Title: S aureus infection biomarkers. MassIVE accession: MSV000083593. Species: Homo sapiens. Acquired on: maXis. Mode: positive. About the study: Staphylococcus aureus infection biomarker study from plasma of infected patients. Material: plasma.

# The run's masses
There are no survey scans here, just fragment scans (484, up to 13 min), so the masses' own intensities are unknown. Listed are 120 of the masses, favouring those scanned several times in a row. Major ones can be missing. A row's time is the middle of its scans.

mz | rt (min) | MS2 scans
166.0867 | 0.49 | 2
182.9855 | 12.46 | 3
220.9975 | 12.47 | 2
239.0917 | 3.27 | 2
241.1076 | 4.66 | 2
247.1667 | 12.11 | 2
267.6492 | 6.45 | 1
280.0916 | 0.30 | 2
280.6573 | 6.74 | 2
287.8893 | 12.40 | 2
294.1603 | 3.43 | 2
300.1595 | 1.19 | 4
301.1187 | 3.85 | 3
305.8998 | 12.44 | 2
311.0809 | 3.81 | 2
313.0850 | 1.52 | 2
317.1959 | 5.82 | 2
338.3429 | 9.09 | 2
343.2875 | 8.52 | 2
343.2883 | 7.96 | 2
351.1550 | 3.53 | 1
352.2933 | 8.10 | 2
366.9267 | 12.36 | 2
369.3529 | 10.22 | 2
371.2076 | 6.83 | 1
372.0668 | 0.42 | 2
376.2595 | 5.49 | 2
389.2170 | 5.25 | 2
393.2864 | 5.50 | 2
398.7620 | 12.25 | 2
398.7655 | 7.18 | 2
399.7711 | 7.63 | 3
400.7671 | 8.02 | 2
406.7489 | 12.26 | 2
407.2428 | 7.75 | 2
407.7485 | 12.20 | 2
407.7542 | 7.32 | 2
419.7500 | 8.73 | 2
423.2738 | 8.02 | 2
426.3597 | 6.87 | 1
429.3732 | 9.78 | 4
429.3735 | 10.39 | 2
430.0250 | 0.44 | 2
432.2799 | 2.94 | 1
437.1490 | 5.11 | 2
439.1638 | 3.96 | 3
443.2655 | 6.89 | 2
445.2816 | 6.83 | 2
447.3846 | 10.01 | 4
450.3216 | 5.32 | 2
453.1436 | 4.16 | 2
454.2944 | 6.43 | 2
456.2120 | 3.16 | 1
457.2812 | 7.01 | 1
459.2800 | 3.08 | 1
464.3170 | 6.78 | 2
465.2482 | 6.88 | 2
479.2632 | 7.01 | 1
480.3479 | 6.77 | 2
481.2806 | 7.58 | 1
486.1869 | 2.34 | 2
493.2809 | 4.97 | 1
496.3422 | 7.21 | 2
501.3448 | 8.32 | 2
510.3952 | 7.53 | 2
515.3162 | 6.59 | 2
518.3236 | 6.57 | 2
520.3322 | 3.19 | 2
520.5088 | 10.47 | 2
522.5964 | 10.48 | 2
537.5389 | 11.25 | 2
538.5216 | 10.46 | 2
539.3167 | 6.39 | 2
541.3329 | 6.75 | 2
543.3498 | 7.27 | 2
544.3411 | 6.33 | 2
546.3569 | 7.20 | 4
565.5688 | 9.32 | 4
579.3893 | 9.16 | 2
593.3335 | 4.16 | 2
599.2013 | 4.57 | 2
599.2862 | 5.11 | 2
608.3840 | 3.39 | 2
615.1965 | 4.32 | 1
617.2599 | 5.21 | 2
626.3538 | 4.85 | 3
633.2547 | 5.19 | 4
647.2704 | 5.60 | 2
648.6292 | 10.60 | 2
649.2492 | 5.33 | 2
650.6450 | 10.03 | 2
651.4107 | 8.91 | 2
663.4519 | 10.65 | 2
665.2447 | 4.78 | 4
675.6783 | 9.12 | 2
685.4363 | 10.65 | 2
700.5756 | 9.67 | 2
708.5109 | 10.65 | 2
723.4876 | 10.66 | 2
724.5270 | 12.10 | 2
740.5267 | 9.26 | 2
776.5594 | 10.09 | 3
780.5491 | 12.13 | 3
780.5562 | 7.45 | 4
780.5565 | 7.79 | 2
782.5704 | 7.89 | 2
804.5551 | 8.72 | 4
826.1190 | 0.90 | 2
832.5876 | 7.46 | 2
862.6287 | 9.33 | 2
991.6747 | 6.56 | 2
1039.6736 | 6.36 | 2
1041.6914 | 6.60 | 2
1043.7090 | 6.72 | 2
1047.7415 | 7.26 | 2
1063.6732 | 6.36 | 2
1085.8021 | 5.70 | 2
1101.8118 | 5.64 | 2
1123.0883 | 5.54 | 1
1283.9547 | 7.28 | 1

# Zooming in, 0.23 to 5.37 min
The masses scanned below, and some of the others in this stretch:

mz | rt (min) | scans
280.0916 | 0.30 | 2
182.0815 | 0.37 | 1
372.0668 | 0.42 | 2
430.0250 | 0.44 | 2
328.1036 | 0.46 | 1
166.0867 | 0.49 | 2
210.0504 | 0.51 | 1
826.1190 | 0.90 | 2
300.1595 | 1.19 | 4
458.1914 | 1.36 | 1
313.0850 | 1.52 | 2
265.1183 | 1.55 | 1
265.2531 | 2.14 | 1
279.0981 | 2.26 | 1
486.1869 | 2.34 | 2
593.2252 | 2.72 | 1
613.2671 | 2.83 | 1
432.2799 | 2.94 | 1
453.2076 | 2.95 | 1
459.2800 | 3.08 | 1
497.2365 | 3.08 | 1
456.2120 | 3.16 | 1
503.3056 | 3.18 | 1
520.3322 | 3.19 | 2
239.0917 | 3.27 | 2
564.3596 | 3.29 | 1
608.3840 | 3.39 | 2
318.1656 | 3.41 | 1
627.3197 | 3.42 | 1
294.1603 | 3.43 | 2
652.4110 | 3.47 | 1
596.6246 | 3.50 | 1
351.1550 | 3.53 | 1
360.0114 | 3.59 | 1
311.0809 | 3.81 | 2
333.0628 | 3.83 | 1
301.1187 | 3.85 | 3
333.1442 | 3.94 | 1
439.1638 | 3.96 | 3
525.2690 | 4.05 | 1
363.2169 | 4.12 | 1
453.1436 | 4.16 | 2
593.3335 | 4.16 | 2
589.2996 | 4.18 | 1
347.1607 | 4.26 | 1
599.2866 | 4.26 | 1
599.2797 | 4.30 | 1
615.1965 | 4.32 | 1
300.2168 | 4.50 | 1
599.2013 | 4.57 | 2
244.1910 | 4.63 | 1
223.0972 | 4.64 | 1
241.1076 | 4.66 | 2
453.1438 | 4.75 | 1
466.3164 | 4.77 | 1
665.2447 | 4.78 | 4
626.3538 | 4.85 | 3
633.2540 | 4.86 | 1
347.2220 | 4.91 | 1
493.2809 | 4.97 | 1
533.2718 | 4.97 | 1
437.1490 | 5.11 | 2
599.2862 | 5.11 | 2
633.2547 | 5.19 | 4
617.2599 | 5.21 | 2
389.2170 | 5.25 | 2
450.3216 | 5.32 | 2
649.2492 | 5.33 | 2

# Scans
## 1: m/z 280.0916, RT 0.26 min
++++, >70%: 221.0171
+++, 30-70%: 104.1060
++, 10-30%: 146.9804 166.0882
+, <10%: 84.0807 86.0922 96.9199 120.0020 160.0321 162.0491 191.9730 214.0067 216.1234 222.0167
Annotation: Ion formula C8H20NNaO6P+; adduct and structure open. A better scan would help confirm this.

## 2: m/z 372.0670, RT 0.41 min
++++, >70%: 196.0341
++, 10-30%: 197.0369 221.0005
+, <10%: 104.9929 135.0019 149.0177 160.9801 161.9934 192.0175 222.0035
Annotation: Neutral losses: C6H8O6 to 196.0341. Candidate ion formulas, none certain: C15H19NO6PS+, score 0.23.

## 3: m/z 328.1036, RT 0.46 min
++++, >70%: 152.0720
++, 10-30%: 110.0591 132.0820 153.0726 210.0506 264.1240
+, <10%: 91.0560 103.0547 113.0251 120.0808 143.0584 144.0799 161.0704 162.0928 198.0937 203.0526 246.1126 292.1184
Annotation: Likely Acetaminophen glucuronide, CC(=O)Nc1ccc(OC2OC(C(=O)O)C(O)C(O)C2O)cc1 or a close isomer (C14H17NO8, [M+H]+). Class: Organooxygen compounds.
Peaks:
- 198.0937: C13H12NO+
- 162.0928: C10H12NO+ (loss of C4H6O7)
- 152.0720: C8H10NO2+ (loss of C6H8O6)
- 144.0799: C10H10N+ (loss of C4H8O8)
- 132.0820: C9H10N+ (loss of C5H8O8)
- 120.0808: C8H10N+
- 113.0251: C5H5O3+
- 110.0591: C6H8NO+
- 103.0547: C8H7+

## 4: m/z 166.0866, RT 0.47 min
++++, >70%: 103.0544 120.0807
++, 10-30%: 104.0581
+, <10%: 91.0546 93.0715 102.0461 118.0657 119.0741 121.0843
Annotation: [M+H]+ of C9H11NO2; best candidate, uncertain: Phenylalanine, NC(Cc1ccccc1)C(=O)O.
Peaks:
- 120.0807: C8H10N+ (loss of CH2O2)
- 103.0544: C8H7+ (loss of CH5NO2)
- 93.0715: C7H9+ (loss of C2H3NO2)
- 91.0546: C7H7+ (loss of C2H5NO2)
Candidates for C9H11NO2 [M+H]+, with the chance of each:
- Phenylalanine, NC(Cc1ccccc1)C(=O)O (0.68)
- other (0.32)

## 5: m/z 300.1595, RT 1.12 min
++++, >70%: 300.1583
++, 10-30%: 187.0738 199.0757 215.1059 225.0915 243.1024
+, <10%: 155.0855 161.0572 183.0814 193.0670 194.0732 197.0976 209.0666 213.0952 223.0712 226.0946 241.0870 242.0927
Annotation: Likely Codeine, COc1ccc2c3c1OC1C(O)C=CC4C(C2)N(C)CCC341 or a close isomer (C18H21NO3, [M+H]+).
Peaks:
- 300.1583: precursor
- 243.1024: C15H15O3+ (loss of C3H7N)
- 241.0870: C15H13O3+ (loss of C3H9N)
- 225.0915: C15H13O2+ (loss of C3H9NO)
- 215.1059: C14H15O2+ (loss of C4H7NO)
- 199.0757: C13H11O2+ (loss of C5H11NO)
- 197.0976: C14H13O+ (loss of C4H9NO2)
- 183.0814: C13H11O+ (loss of C5H11NO2)
- 155.0855: C12H11+ (loss of C6H11NO3)
Candidates for C18H21NO3 [M+H]+, with the chance of each:
- Codeine, COc1ccc2c3c1OC1C(O)C=CC4C(C2)N(C)CCC341 (0.17)
- Pseudocodeine, COc1ccc2c3c1OC1C=CC(O)C4C(C2)N(C)CCC314 (0.11)
- Cc1cc(O)c2c3c1CC1C4C=CC(O)C(O2)C34CCN1C (0.05)
- COc1ccc2c3c1OC1CC(O)C=C4C(C2)N(C)CCC431 (in silico) (0.03)
- other (0.64)

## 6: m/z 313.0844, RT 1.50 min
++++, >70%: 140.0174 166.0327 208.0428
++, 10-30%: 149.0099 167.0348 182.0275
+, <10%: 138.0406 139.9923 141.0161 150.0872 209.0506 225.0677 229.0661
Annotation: [M+H]+ of C13H16N2O5S, probably Acetaminophen mercapturate, CC(=O)Nc1ccc(O)c(SCC(NC(C)=O)C(=O)O)c1. Class: Carboxylic acids and derivatives.
Peaks:
- 229.0661: C9H13N2O3S+ (loss of C4H4O2)
- 225.0677: C13H9N2O2+
- 208.0428: C10H10NO2S+ (loss of C3H7NO3)
- 182.0275: C8H8NO2S+ (piece *Sc1cc(NC(C)=O)ccc1O)
- 166.0327: C8H8NOS+ (loss of C5H9NO4)
- 140.0174: C6H6NOS+ (loss of C7H11NO4)
- 138.0406: C3H8NO5+ (loss of C10H9NS)
Candidates for C13H16N2O5S [M+H]+, with the chance of each:
- Acetaminophen mercapturate, CC(=O)Nc1ccc(O)c(SCC(NC(C)=O)C(=O)O)c1 (0.79)
- other (0.21)

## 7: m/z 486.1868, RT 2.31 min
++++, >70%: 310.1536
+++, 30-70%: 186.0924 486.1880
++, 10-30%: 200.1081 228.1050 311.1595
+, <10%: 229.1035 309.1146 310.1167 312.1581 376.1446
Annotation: Tentatively Cc1nccn1CC1CCc2c(c3cccc(OC4OC(C(=O)O)C(O)C(O)C4O)c3n2C)C1=O or a related isomer (C24H27N3O8, [M+H]+). Class: Indoles and derivatives.
Peaks:
- 486.1880: precursor
- 309.1146: C19H17O4+ (loss of C5H11N3O4)
- 200.1081: C13H14NO+
- 186.0924: C12H12NO+

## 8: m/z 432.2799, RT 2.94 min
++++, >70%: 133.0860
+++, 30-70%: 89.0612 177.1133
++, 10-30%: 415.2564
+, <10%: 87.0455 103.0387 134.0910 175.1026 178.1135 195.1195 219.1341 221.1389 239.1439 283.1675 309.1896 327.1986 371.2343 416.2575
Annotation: [M+NH4]+ of C18H38O10, probably Nonaethylene glycol, OCCOCCOCCOCCOCCOCCOCCOCCOCCO. Class: Organooxygen compounds.
Peaks:
- 415.2564: C18H39O10+ (loss of NH3)
- 221.1389: C10H21O5+ (piece *CCOCCOCCOCCOCCO)
- 177.1133: C8H17O4+ (piece *CCOCCOCCOCCO)
- 133.0860: C6H13O3+ (piece *CCOCCOCCO)
- 89.0612: C4H9O2+ (piece *CCOCCO)
- 87.0455: C4H7O2+
Candidates for C18H38O10 [M+NH4]+, with the chance of each:
- Nonaethylene glycol, OCCOCCOCCOCCOCCOCCOCCOCCOCCO (0.86)
- other (0.14)

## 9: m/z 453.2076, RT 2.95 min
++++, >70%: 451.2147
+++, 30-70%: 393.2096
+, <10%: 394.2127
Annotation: Elutes with scan 8, and together they fit one molecule, C18H38O10, as [M+NH4]+ there and [M+K]+ here. So this ion is probably C18H38KO10+.

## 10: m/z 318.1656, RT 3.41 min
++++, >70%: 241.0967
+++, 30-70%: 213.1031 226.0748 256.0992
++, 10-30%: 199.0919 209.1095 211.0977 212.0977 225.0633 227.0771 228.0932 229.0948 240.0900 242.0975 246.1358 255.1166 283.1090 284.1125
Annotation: Likely calcium adduct ion: CaC13H30N2O2S+.

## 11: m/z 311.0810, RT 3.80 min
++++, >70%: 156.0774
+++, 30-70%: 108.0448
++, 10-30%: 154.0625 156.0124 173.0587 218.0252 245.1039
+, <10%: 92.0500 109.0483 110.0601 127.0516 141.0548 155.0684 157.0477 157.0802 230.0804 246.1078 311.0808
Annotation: [M+H]+ of C12H14N4O4S, probably Sulfadimethoxine, COc1cc(NS(=O)(=O)c2ccc(N)cc2)nc(OC)n1. Class: Benzene and substituted derivatives.
Peaks:
- 311.0808: precursor
- 245.1039: C12H13N4O2+ (loss of H2O2S)
- 218.0252: C6H8N3O4S+ (piece *S(=O)(=O)Nc1cc(OC)nc(OC)n1)
- 156.0774: C6H10N3O2+ (piece *Nc1cc(OC)nc(OC)n1)
- 156.0124: C6H6NO2S+ (piece *S(=O)(=O)c1ccc(N)cc1)
- 154.0625: C6H8N3O2+ (piece *Nc1cc(OC)nc(OC)n1)
- 141.0548: C7H9O3+ (loss of C5H6N4OS)
- 127.0516: C5H7N2O2+ (loss of C7H8N2O2S)
- 108.0448: C6H6NO+
- 92.0500: C6H6N+ (piece *c1ccc(N)cc1)
Candidates for C12H14N4O4S [M+H]+, with the chance of each:
- Sulfadimethoxine, COc1cc(NS(=O)(=O)c2ccc(N)cc2)nc(OC)n1 (0.79)
- sulphamoprine, COc1cc(OC)nc(NS(=O)(=O)c2ccc(N)cc2)n1 (0.09)
- Sulfadoxine, COc1ncnc(NS(=O)(=O)c2ccc(N)cc2)c1OC (0.05)
- other (0.07)

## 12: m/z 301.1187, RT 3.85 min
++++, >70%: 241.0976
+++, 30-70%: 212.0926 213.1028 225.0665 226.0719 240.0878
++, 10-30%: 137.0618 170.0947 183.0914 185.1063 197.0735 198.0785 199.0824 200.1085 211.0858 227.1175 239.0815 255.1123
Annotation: Ion C16H17N2O4+, likely [M+H]+ of C16H16N2O4; structure open.
Peaks:
- 255.1123: C15H15N2O2+ (loss of CH2O2)
- 241.0976: C14H13N2O2+ (loss of C2H4O2)
- 239.0815: C14H11N2O2+ (loss of C2H6O2)
- 227.1175: C14H15N2O+ (loss of C2H2O3)
- 225.0665: C13H9N2O2+ (loss of C3H8O2)
- 213.1028: C13H13N2O+ (loss of C3H4O3)
- 212.0926: C10H14NO4+ (loss of C6H3N)
- 211.0858: C13H11N2O+ (loss of C3H6O3)
- 200.1085: C13H14NO+ (loss of C3H3NO3)
- 198.0785: C9H12NO4+ (loss of C7H5N)
- 183.0914: C12H11N2+ (loss of C4H6O4)

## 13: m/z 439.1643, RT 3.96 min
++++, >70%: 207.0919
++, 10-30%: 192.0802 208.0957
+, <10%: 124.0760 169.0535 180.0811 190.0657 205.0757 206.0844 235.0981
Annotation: Tentatively CC(O)CCc1nc(Cl)c(CO)n1Cc1ccc(-c2ccccc2-c2nn[nH]n2)cc1 or a related isomer (C22H23ClN6O2, [M+H]+).
Peaks:
- 180.0811: C13H10N+
Candidates for C22H23ClN6O2 [M+H]+, with the chance of each:
- CC(O)CCc1nc(Cl)c(CO)n1Cc1ccc(-c2ccccc2-c2nn[nH]n2)cc1 (0.41)
- CCCC(O)c1nc(Cl)c(CO)n1Cc1ccc(-c2ccccc2-c2nn[nH]n2)cc1 (0.06)
- other (0.53)

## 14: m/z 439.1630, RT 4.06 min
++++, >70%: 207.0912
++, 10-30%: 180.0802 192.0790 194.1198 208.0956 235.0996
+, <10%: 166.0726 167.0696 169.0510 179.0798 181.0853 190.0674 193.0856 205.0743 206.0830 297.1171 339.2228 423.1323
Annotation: Tentatively CC(O)CCc1nc(Cl)c(CO)n1Cc1ccc(-c2ccccc2-c2nn[nH]n2)cc1 or a related isomer (C22H23ClN6O2, [M+H]+).
Peaks:
- 194.1198: C11H16NO2+
- 190.0674: C14H8N+
- 169.0510: C9H5N4+
- 166.0726: C6H8N5O+
Candidates for C22H23ClN6O2 [M+H]+, with the chance of each:
- CC(O)CCc1nc(Cl)c(CO)n1Cc1ccc(-c2ccccc2-c2nn[nH]n2)cc1 (0.41)
- CCCC(O)c1nc(Cl)c(CO)n1Cc1ccc(-c2ccccc2-c2nn[nH]n2)cc1 (0.06)
- other (0.53)

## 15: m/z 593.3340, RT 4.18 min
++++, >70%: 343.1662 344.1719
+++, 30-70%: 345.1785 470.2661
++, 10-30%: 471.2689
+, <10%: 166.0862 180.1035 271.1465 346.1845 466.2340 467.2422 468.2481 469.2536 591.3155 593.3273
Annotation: Ion C33H45N4O6+, likely [M+H]+ of C33H44N4O6; structure open. Class: Tetrapyrroles and derivatives.
Peaks:
- 470.2661: C26H36N3O5+ (loss of C7H9NO)
- 469.2536: C30H33N2O3+
- 468.2481: C26H34N3O5+ (loss of C7H11NO)
- 345.1785: C14H25N4O6+
- 343.1662: C19H23N2O4+
Candidates for C33H44N4O6 [M+H]+, with the chance of each:
- CCC1=C(C)C(=O)NC1CC1=NC(=Cc2[nH]c(CC3NC(=O)C(CC)C3C)c(C)c2CCC(=O)O)C(CCC(=O)O)=C1C (in silico) (0.12)
- CCC=C(C)C(Cc1[nH]c(C=C2N=C(CC3NC(=O)C(C)=C3CC)C(C)=C2CCC(=O)O)c(CCC(=O)O)c1C)NC=O (0.04)
- other (0.84)

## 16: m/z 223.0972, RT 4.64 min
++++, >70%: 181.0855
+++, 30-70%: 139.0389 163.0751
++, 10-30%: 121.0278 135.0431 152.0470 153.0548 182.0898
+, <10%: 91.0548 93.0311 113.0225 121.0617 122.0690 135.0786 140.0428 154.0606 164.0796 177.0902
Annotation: Ion formula C12H15O4+; adduct and structure open. Class: Fatty Acyls.
Peaks:
- 181.0855: C10H13O3+ (loss of C2H2O)
- 163.0751: C10H11O2+ (loss of C2H4O2)
- 153.0548: C8H9O3+ (loss of C4H6O)
- 139.0389: C7H7O3+ (loss of C5H8O)
- 121.0278: C7H5O2+ (loss of C5H10O2)

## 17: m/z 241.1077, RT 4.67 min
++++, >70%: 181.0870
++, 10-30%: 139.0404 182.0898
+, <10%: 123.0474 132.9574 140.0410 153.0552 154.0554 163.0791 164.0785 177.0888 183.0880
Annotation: Best ion formula, uncertain: C12H17O5+. This ion alone may not settle the call.
Peaks:
- 181.0870: C10H13O3+ (loss of C2H4O2)
- 153.0552: C8H9O3+ (loss of C4H8O2)
- 139.0404: C7H7O3+ (loss of C5H10O2)

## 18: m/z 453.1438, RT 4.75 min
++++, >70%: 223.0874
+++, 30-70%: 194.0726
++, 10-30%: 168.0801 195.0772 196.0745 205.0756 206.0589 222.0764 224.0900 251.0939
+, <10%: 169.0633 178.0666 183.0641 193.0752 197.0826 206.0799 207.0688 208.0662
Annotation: Ion C22H22ClN6O3+, likely [M+H]+ of C22H21ClN6O3; structure open. Class: Benzene and substituted derivatives.
Peaks:
- 206.0589: C8H13ClNO3+
- 197.0826: C11H9N4+
- 178.0666: C13H8N+
- 169.0633: C6H14ClO3+
Candidates for C22H21ClN6O3 [M+H]+, with the chance of each:
- CCCCc1nc(Cl)c(C(=O)O)n1Cc1ccc(-c2ccccc2-c2nn[nH]n2)c(O)c1 (in silico) (0.09)
- CCCCc1nc(Cl)c(C(=O)O)n1Cc1ccc(-c2ccc(O)cc2-c2nn[nH]n2)cc1 (0.08)
- CCCCc1nc(Cl)c(C(=O)O)n1Cc1ccc(-c2cc(O)ccc2-c2nn[nH]n2)cc1 (in silico) (0.04)
- other (0.79)

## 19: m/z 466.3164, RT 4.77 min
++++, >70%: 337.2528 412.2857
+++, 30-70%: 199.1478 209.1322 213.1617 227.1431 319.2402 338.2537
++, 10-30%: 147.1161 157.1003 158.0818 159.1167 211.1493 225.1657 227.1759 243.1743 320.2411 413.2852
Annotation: Putatively glycocholic acid (C26H43NO6, [M+H]+): CC(CCC(=O)NCC(=O)O)C1CCC2C3C(O)CC4CC(O)CCC4(C)C3CC(O)C12C Stereochemistry is not determined. Compound class: Lipids and lipid-like molecules / Steroids and steroid derivatives.
Peaks:
- 412.2857: C26H38NO3+ (loss of 3 H2O)
- 337.2528: C24H33O+
- 243.1743: C17H23O+
- 227.1431: C16H19O+
- 225.1657: C17H21+
- 211.1493: C16H19+
- 209.1322: C16H17+
- 199.1478: C15H19+
- 159.1167: C12H15+
- 158.0818: C7H12NO3+ (piece *C(C)CCC(=O)NCC(=O)O)
- 147.1161: C11H15+

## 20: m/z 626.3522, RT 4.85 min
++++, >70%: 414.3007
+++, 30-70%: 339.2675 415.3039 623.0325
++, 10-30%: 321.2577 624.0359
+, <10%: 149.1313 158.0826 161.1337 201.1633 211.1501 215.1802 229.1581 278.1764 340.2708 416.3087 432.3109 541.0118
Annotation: Ion C32H52NO11+, likely [M+H]+ of C32H51NO11; structure open. Class: Steroids and steroid derivatives.
Peaks:
- 432.3109: C26H42NO4+ (loss of C6H10O7)
- 414.3007: C26H40NO3+
- 339.2675: C24H35O+
- 321.2577: C24H33+
- 229.1581: C16H21O+
- 215.1802: C16H23+
- 211.1501: C16H19+
- 161.1337: C12H17+
Candidates for C32H51NO11 [M+H]+, with the chance of each:
- Glycochenodeoxycholic acid 3-glucuronide, CC(CCC(=O)NCC(=O)O)C1CCC2C3C(O)CC4CC(OC5OC(C(=O)O)C(O)C(O)C5O)CCC4(C)C3CCC12C (0.23)
- CC(CCC(=O)NCC(=O)O)C1CCC2C3CCC4CC(OC5OC(C(=O)O)C(O)C(O)C5O)CCC4(C)C3CC(O)C12C (in silico) (0.08)
- other (0.69)

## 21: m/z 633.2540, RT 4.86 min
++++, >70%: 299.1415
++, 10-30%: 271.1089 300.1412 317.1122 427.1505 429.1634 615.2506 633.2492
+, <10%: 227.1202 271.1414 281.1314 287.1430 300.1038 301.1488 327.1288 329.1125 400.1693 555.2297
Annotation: Best ion formula, uncertain: C31H38N4NaO9+.
Peaks:
- 633.2492: precursor
- 227.1202: C14H15N2O+
Candidates for C31H38N4O9 [M+Na]+, with the chance of each:
- CC(=O)NC(Cc1ccc(O)cc1)C(=O)NC(C(=O)N1CC(Oc2ccccc2)CC1C(=O)NC(C=O)CC(=O)O)C(C)C (0.21)
- other (0.79)

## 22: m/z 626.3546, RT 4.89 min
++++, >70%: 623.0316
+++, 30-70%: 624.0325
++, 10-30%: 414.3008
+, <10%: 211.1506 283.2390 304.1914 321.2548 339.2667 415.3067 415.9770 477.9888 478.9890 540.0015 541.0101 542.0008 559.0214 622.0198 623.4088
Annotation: Ion C32H52NO11+, likely [M+H]+ of C32H51NO11; structure open. Some main peaks are unassigned, so the spectrum may be mixed.

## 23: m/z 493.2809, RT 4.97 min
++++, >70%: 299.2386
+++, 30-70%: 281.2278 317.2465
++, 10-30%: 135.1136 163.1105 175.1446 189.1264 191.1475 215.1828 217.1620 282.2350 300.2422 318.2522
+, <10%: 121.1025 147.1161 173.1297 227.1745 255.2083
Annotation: Neutral losses: C6H8O6 to 317.2465. By mass alone: 121.1025 C9H13+.

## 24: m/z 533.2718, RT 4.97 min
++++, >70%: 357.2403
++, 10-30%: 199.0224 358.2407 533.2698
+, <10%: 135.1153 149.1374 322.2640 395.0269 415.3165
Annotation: Ion C27H42NaO9+, likely [M+Na]+ of C27H42O9; structure open. Class: Steroids and steroid derivatives.
Peaks:
- 533.2698: precursor
- 357.2403: C21H34NaO3+ (loss of C6H8O6)
- 199.0224: C6H8NaO6+
Candidates for C27H42O9 [M+Na]+, with the chance of each:
- 17alpha-hydroxypregnanolone glucuronide, CC(=O)C1(O)CCC2C3CCC4CC(OC5OC(C(=O)O)C(O)C(O)C5O)CCC4(C)C3CCC21C (0.08)
- CC12CCC(O)CC1CCC1C2CCC2(C)C(C(=O)COC3OC(C(=O)O)C(O)C(O)C3O)CCC12 (0.06)
- other (0.86)

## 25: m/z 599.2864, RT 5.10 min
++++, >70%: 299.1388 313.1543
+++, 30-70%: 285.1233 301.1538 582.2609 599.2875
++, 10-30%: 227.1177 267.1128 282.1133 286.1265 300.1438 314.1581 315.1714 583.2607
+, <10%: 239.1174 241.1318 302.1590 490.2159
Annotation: Tentatively C=CC1=C(C)C(=Cc2[nH]c(Cc3[nH]c(C=C4NC(=O)C(C)=C4C=C)c(C)c3CCC(=O)O)c(CCC(=O)OC)c2C)NC1=O or a related isomer (C34H38N4O6, [M+H]+). Class: Tetrapyrroles and derivatives.
Peaks:
- 599.2875: precursor
- 583.2607: C33H35N4O6+ (loss of CH4)
- 582.2609: C34H36N3O6+ (loss of NH3)
- 490.2159: C31H28N3O3+
- 315.1714: C18H23N2O3+
- 299.1388: C17H19N2O3+
- 285.1233: C16H17N2O3+
- 282.1133: C17H16NO3+
- 267.1128: C16H15N2O2+
- 239.1174: C15H15N2O+
- 227.1177: C14H15N2O+
Candidates for C34H38N4O6 [M+H]+, with the chance of each:
- C=CC1=C(C)C(=Cc2[nH]c(Cc3[nH]c(C=C4NC(=O)C(C)=C4C=C)c(C)c3CCC(=O)O)c(CCC(=O)OC)c2C)NC1=O (0.10)
- C=CC1=C(C)C(=O)NC1=Cc1[nH]c(Cc2[nH]c(C=C3NC(=O)C(C)=C3C=C)c(C)c2CCC(=O)OC)c(CCC(=O)O)c1C (0.04)
- other (0.86)

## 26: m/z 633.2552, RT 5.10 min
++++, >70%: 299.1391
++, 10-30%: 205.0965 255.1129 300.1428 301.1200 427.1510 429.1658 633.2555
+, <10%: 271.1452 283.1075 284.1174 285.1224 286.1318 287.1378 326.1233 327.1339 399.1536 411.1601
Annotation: Best ion formula, uncertain: C33H37N4O9+.
Peaks:
- 633.2555: precursor
- 301.1200: C16H17N2O4+
- 299.1391: C17H19N2O3+
- 284.1174: C19H14N3+
- 283.1075: C16H15N2O3+
- 271.1452: C16H19N2O2+
- 255.1129: C15H15N2O2+
- 205.0965: C11H13N2O2+

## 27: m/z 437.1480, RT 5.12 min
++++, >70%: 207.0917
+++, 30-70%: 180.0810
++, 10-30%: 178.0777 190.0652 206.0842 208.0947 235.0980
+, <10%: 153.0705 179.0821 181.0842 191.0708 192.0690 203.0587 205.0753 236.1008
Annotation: Neutral formula C22H21ClN6O2 ([M+H]+); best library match Losartan carboxylic acid, SMILES CCCCc1nc(Cl)c(C(=O)O)n1Cc1ccc(-c2ccccc2-c2nn[nH]n2)cc1. (Benzene and substituted derivatives).
Peaks:
- 180.0810: C13H10N+
- 153.0705: C12H9+

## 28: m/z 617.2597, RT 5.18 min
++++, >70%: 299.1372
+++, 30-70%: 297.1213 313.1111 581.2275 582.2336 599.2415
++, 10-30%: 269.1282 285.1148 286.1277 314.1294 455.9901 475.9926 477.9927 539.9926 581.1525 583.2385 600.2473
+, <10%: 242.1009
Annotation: Best ion formula, uncertain: C33H37N4O8+. A better scan would help confirm this.
Peaks:
- 314.1294: C20H16N3O+
- 313.1111: C19H13N4O+
- 299.1372: C12H19N4O5+
- 297.1213: C12H17N4O5+
- 269.1282: C16H17N2O2+

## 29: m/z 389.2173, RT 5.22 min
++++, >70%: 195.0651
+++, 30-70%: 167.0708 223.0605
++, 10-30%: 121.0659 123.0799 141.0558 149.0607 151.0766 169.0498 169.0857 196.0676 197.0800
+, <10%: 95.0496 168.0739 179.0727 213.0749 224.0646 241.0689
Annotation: Ion C19H33O8+, likely [M+H]+ of C19H32O8; structure open. A better scan would help confirm this.
Peaks:
- 213.0749: C10H13O5+ (loss of C9H20O3)
- 197.0800: C10H13O4+ (loss of C9H20O4)
- 195.0651: C10H11O4+
- 169.0857: C9H13O3+
- 169.0498: C8H9O4+
- 167.0708: C9H11O3+
- 151.0766: C9H11O2+
- 149.0607: C9H9O2+
- 141.0558: C7H9O3+
- 123.0799: C8H11O+
- 121.0659: C8H9O+
- 95.0496: C6H7O+
Candidates for C19H32O8 [M+H]+, with the chance of each:
- CC(C)(COC(=O)CCCCCCCC(=O)O)COC(=O)CCCC(=O)O (in silico) (0.13)
- other (0.87)

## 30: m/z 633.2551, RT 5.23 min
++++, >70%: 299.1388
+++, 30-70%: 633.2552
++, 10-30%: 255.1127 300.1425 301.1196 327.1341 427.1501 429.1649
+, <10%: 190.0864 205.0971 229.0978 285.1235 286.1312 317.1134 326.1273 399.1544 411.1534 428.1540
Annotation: Best ion formula, uncertain: C33H37N4O9+.
Peaks:
- 633.2552: precursor
- 327.1341: C18H19N2O4+
- 317.1134: C16H17N2O5+
- 301.1196: C16H17N2O4+
- 299.1388: C17H19N2O3+
- 286.1312: C13H20NO6+
- 285.1235: C16H17N2O3+
- 255.1127: C15H15N2O2+
- 205.0971: C11H13N2O2+
- 190.0864: C11H12NO2+

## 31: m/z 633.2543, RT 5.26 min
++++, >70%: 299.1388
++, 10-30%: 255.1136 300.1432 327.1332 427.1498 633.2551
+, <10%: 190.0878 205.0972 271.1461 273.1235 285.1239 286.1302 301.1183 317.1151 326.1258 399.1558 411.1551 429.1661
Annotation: Best ion formula, uncertain: C33H37N4O9+.
Peaks:
- 633.2551: precursor
- 326.1258: C15H20NO7+
- 301.1183: C16H17N2O4+
- 286.1302: C13H20NO6+
- 273.1235: C15H17N2O3+
- 271.1461: C16H19N2O2+
- 255.1136: C15H15N2O2+
- 205.0972: C11H13N2O2+
- 190.0878: C11H12NO2+

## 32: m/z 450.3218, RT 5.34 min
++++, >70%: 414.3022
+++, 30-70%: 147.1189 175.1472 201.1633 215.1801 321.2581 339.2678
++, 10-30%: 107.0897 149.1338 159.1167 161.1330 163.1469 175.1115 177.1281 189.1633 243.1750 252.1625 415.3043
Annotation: [M+H]+ of C26H43NO5, probably Glycoursodeoxycholic acid, CC(CCC(=O)NCC(=O)O)C1CCC2C3C(O)CC4CC(O)CCC4(C)C3CCC12C. Class: Steroids and steroid derivatives.
Peaks:
- 414.3022: C26H40NO3+ (loss of 2 H2O)
- 339.2678: C24H35O+
- 321.2581: C24H33+
- 252.1625: C14H22NO3+ (loss of C12H22O2)
- 243.1750: C17H23O+
- 215.1801: C16H23+
- 201.1633: C15H21+
- 189.1633: C14H21+
- 177.1281: C12H17O+
- 175.1115: C12H15O+
- 161.1330: C12H17+
- 159.1167: C12H15+
- 149.1338: C11H17+
Candidates for C26H43NO5 [M+H]+, with the chance of each:
- Glycoursodeoxycholic acid, CC(CCC(=O)NCC(=O)O)C1CCC2C3C(O)CC4CC(O)CCC4(C)C3CCC12C (0.80)
- glycodeoxycholic acid, CC(CCC(=O)NCC(=O)O)C1CCC2C3CCC4CC(O)CCC4(C)C3CC(O)C12C (0.03)
- other (0.17)

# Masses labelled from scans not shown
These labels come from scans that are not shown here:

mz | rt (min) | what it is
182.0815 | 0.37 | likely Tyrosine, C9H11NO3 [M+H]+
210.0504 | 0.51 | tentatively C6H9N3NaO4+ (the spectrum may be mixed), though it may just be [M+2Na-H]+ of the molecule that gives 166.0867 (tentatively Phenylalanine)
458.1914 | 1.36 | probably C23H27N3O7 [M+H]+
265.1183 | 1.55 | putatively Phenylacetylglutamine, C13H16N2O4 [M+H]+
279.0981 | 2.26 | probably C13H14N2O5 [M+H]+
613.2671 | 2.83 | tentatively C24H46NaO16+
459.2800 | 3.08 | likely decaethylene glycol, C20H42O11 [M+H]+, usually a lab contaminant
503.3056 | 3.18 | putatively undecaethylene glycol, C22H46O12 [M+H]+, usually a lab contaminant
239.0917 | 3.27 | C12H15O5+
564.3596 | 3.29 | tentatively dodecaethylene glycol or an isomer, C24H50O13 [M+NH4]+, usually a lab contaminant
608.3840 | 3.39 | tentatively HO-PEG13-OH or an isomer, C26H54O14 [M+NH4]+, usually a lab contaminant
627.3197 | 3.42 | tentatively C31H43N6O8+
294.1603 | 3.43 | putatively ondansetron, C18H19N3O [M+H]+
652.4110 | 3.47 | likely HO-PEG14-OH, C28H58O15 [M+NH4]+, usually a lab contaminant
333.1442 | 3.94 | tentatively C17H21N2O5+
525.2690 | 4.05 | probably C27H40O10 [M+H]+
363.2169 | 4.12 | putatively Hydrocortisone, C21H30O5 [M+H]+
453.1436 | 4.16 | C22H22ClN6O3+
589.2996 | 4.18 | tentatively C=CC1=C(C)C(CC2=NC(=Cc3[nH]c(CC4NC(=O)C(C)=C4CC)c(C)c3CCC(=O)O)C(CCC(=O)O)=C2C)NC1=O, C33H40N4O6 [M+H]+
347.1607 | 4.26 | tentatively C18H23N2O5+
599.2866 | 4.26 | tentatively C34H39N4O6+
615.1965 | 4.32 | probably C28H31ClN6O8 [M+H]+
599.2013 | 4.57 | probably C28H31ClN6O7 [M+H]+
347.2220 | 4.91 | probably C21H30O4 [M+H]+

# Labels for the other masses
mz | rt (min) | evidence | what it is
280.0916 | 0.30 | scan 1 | probably C8H20NNaO6P+
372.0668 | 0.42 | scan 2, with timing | probably [M+2Na-H]+ of the molecule that gives 328.1036 (likely Acetaminophen glucuronide or an isomer)
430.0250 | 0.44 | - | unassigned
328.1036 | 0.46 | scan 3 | likely Acetaminophen glucuronide or an isomer, C14H17NO8 [M+H]+
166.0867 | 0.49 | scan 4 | tentatively Phenylalanine, C9H11NO2 [M+H]+
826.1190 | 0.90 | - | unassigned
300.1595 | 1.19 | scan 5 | likely Codeine or an isomer, C18H21NO3 [M+H]+
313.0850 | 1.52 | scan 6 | likely Acetaminophen mercapturate, C13H16N2O5S [M+H]+
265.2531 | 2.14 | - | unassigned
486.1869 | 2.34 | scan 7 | tentatively Cc1nccn1CC1CCc2c(c3cccc(OC4OC(C(=O)O)C(O)C(O)C4O)c3n2C)C1=O or an isomer, C24H27N3O8 [M+H]+
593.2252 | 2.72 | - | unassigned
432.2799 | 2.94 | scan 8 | likely Nonaethylene glycol, C18H38O10 [M+NH4]+, usually a lab contaminant
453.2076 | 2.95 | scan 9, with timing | probably [M+K]+ of the molecule that gives 432.2799 (likely Nonaethylene glycol), usually a lab contaminant
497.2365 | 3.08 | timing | probably [M+K]+ of the molecule that gives 459.2800 (likely decaethylene glycol), usually a lab contaminant
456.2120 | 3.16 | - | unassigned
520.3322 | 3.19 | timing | probably [M+NH4]+ of the molecule that gives 503.3056 (putatively undecaethylene glycol), usually a lab contaminant
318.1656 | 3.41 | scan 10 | probably a calcium adduct ion
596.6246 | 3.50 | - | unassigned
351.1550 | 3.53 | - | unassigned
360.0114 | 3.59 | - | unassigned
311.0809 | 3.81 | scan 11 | likely Sulfadimethoxine, C12H14N4O4S [M+H]+, often an added standard
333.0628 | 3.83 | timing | probably [M+Na]+ of the molecule that gives 311.0809 (likely Sulfadimethoxine), often an added standard
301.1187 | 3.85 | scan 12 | probably C16H16N2O4 [M+H]+
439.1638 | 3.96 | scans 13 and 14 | tentatively CC(O)CCc1nc(Cl)c(CO)n1Cc1ccc(-c2ccccc2-c2nn[nH]n2)cc1 or an isomer, C22H23ClN6O2 [M+H]+
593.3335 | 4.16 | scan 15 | probably C33H44N4O6 [M+H]+
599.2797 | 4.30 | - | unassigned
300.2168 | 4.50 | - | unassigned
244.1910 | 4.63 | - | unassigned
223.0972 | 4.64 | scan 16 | C12H15O4+
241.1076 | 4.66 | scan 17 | tentatively C12H17O5+
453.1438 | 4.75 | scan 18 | probably C22H21ClN6O3 [M+H]+
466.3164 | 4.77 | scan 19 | putatively glycocholic acid, C26H43NO6 [M+H]+
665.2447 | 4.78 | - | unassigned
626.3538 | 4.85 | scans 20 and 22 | probably C32H51NO11 [M+H]+
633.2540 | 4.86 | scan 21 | tentatively C31H38N4NaO9+
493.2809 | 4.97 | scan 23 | unassigned
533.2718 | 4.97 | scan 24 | probably C27H42O9 [M+Na]+
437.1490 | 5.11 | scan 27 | putatively Losartan carboxylic acid, C22H21ClN6O2 [M+H]+
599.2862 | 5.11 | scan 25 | tentatively C=CC1=C(C)C(=Cc2[nH]c(Cc3[nH]c(C=C4NC(=O)C(C)=C4C=C)c(C)c3CCC(=O)O)c(CCC(=O)OC)c2C)NC1=O or an isomer, C34H38N4O6 [M+H]+
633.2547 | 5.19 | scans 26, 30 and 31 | tentatively C33H37N4O9+
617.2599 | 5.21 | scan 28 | tentatively C33H37N4O8+
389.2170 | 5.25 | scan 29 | probably C19H32O8 [M+H]+
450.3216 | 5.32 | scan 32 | likely Glycoursodeoxycholic acid, C26H43NO5 [M+H]+
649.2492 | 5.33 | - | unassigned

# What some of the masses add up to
- At 0.46 min, 2 masses probably come from one molecule, likely Acetaminophen glucuronide or an isomer (C14H17NO8): 328.1036 [M+H]+ and 372.0668 [M+2Na-H]+.
- At 2.94 min, 2 masses probably come from one molecule, likely Nonaethylene glycol (C18H38O10), usually a lab contaminant: 432.2799 [M+NH4]+ and 453.2076 [M+K]+.
- At 3.08 min, 2 masses probably come from one molecule, likely decaethylene glycol (C20H42O11), usually a lab contaminant: 459.2800 [M+H]+ and 497.2365 [M+K]+.
- At 3.18 min, 2 masses probably come from one molecule, putatively undecaethylene glycol (C22H46O12), usually a lab contaminant: 503.3056 [M+H]+ and 520.3322 [M+NH4]+.
- At 3.81 min, 2 masses probably come from one molecule, likely Sulfadimethoxine (C12H14N4O4S), often an added standard: 311.0809 [M+H]+ and 333.0628 [M+Na]+.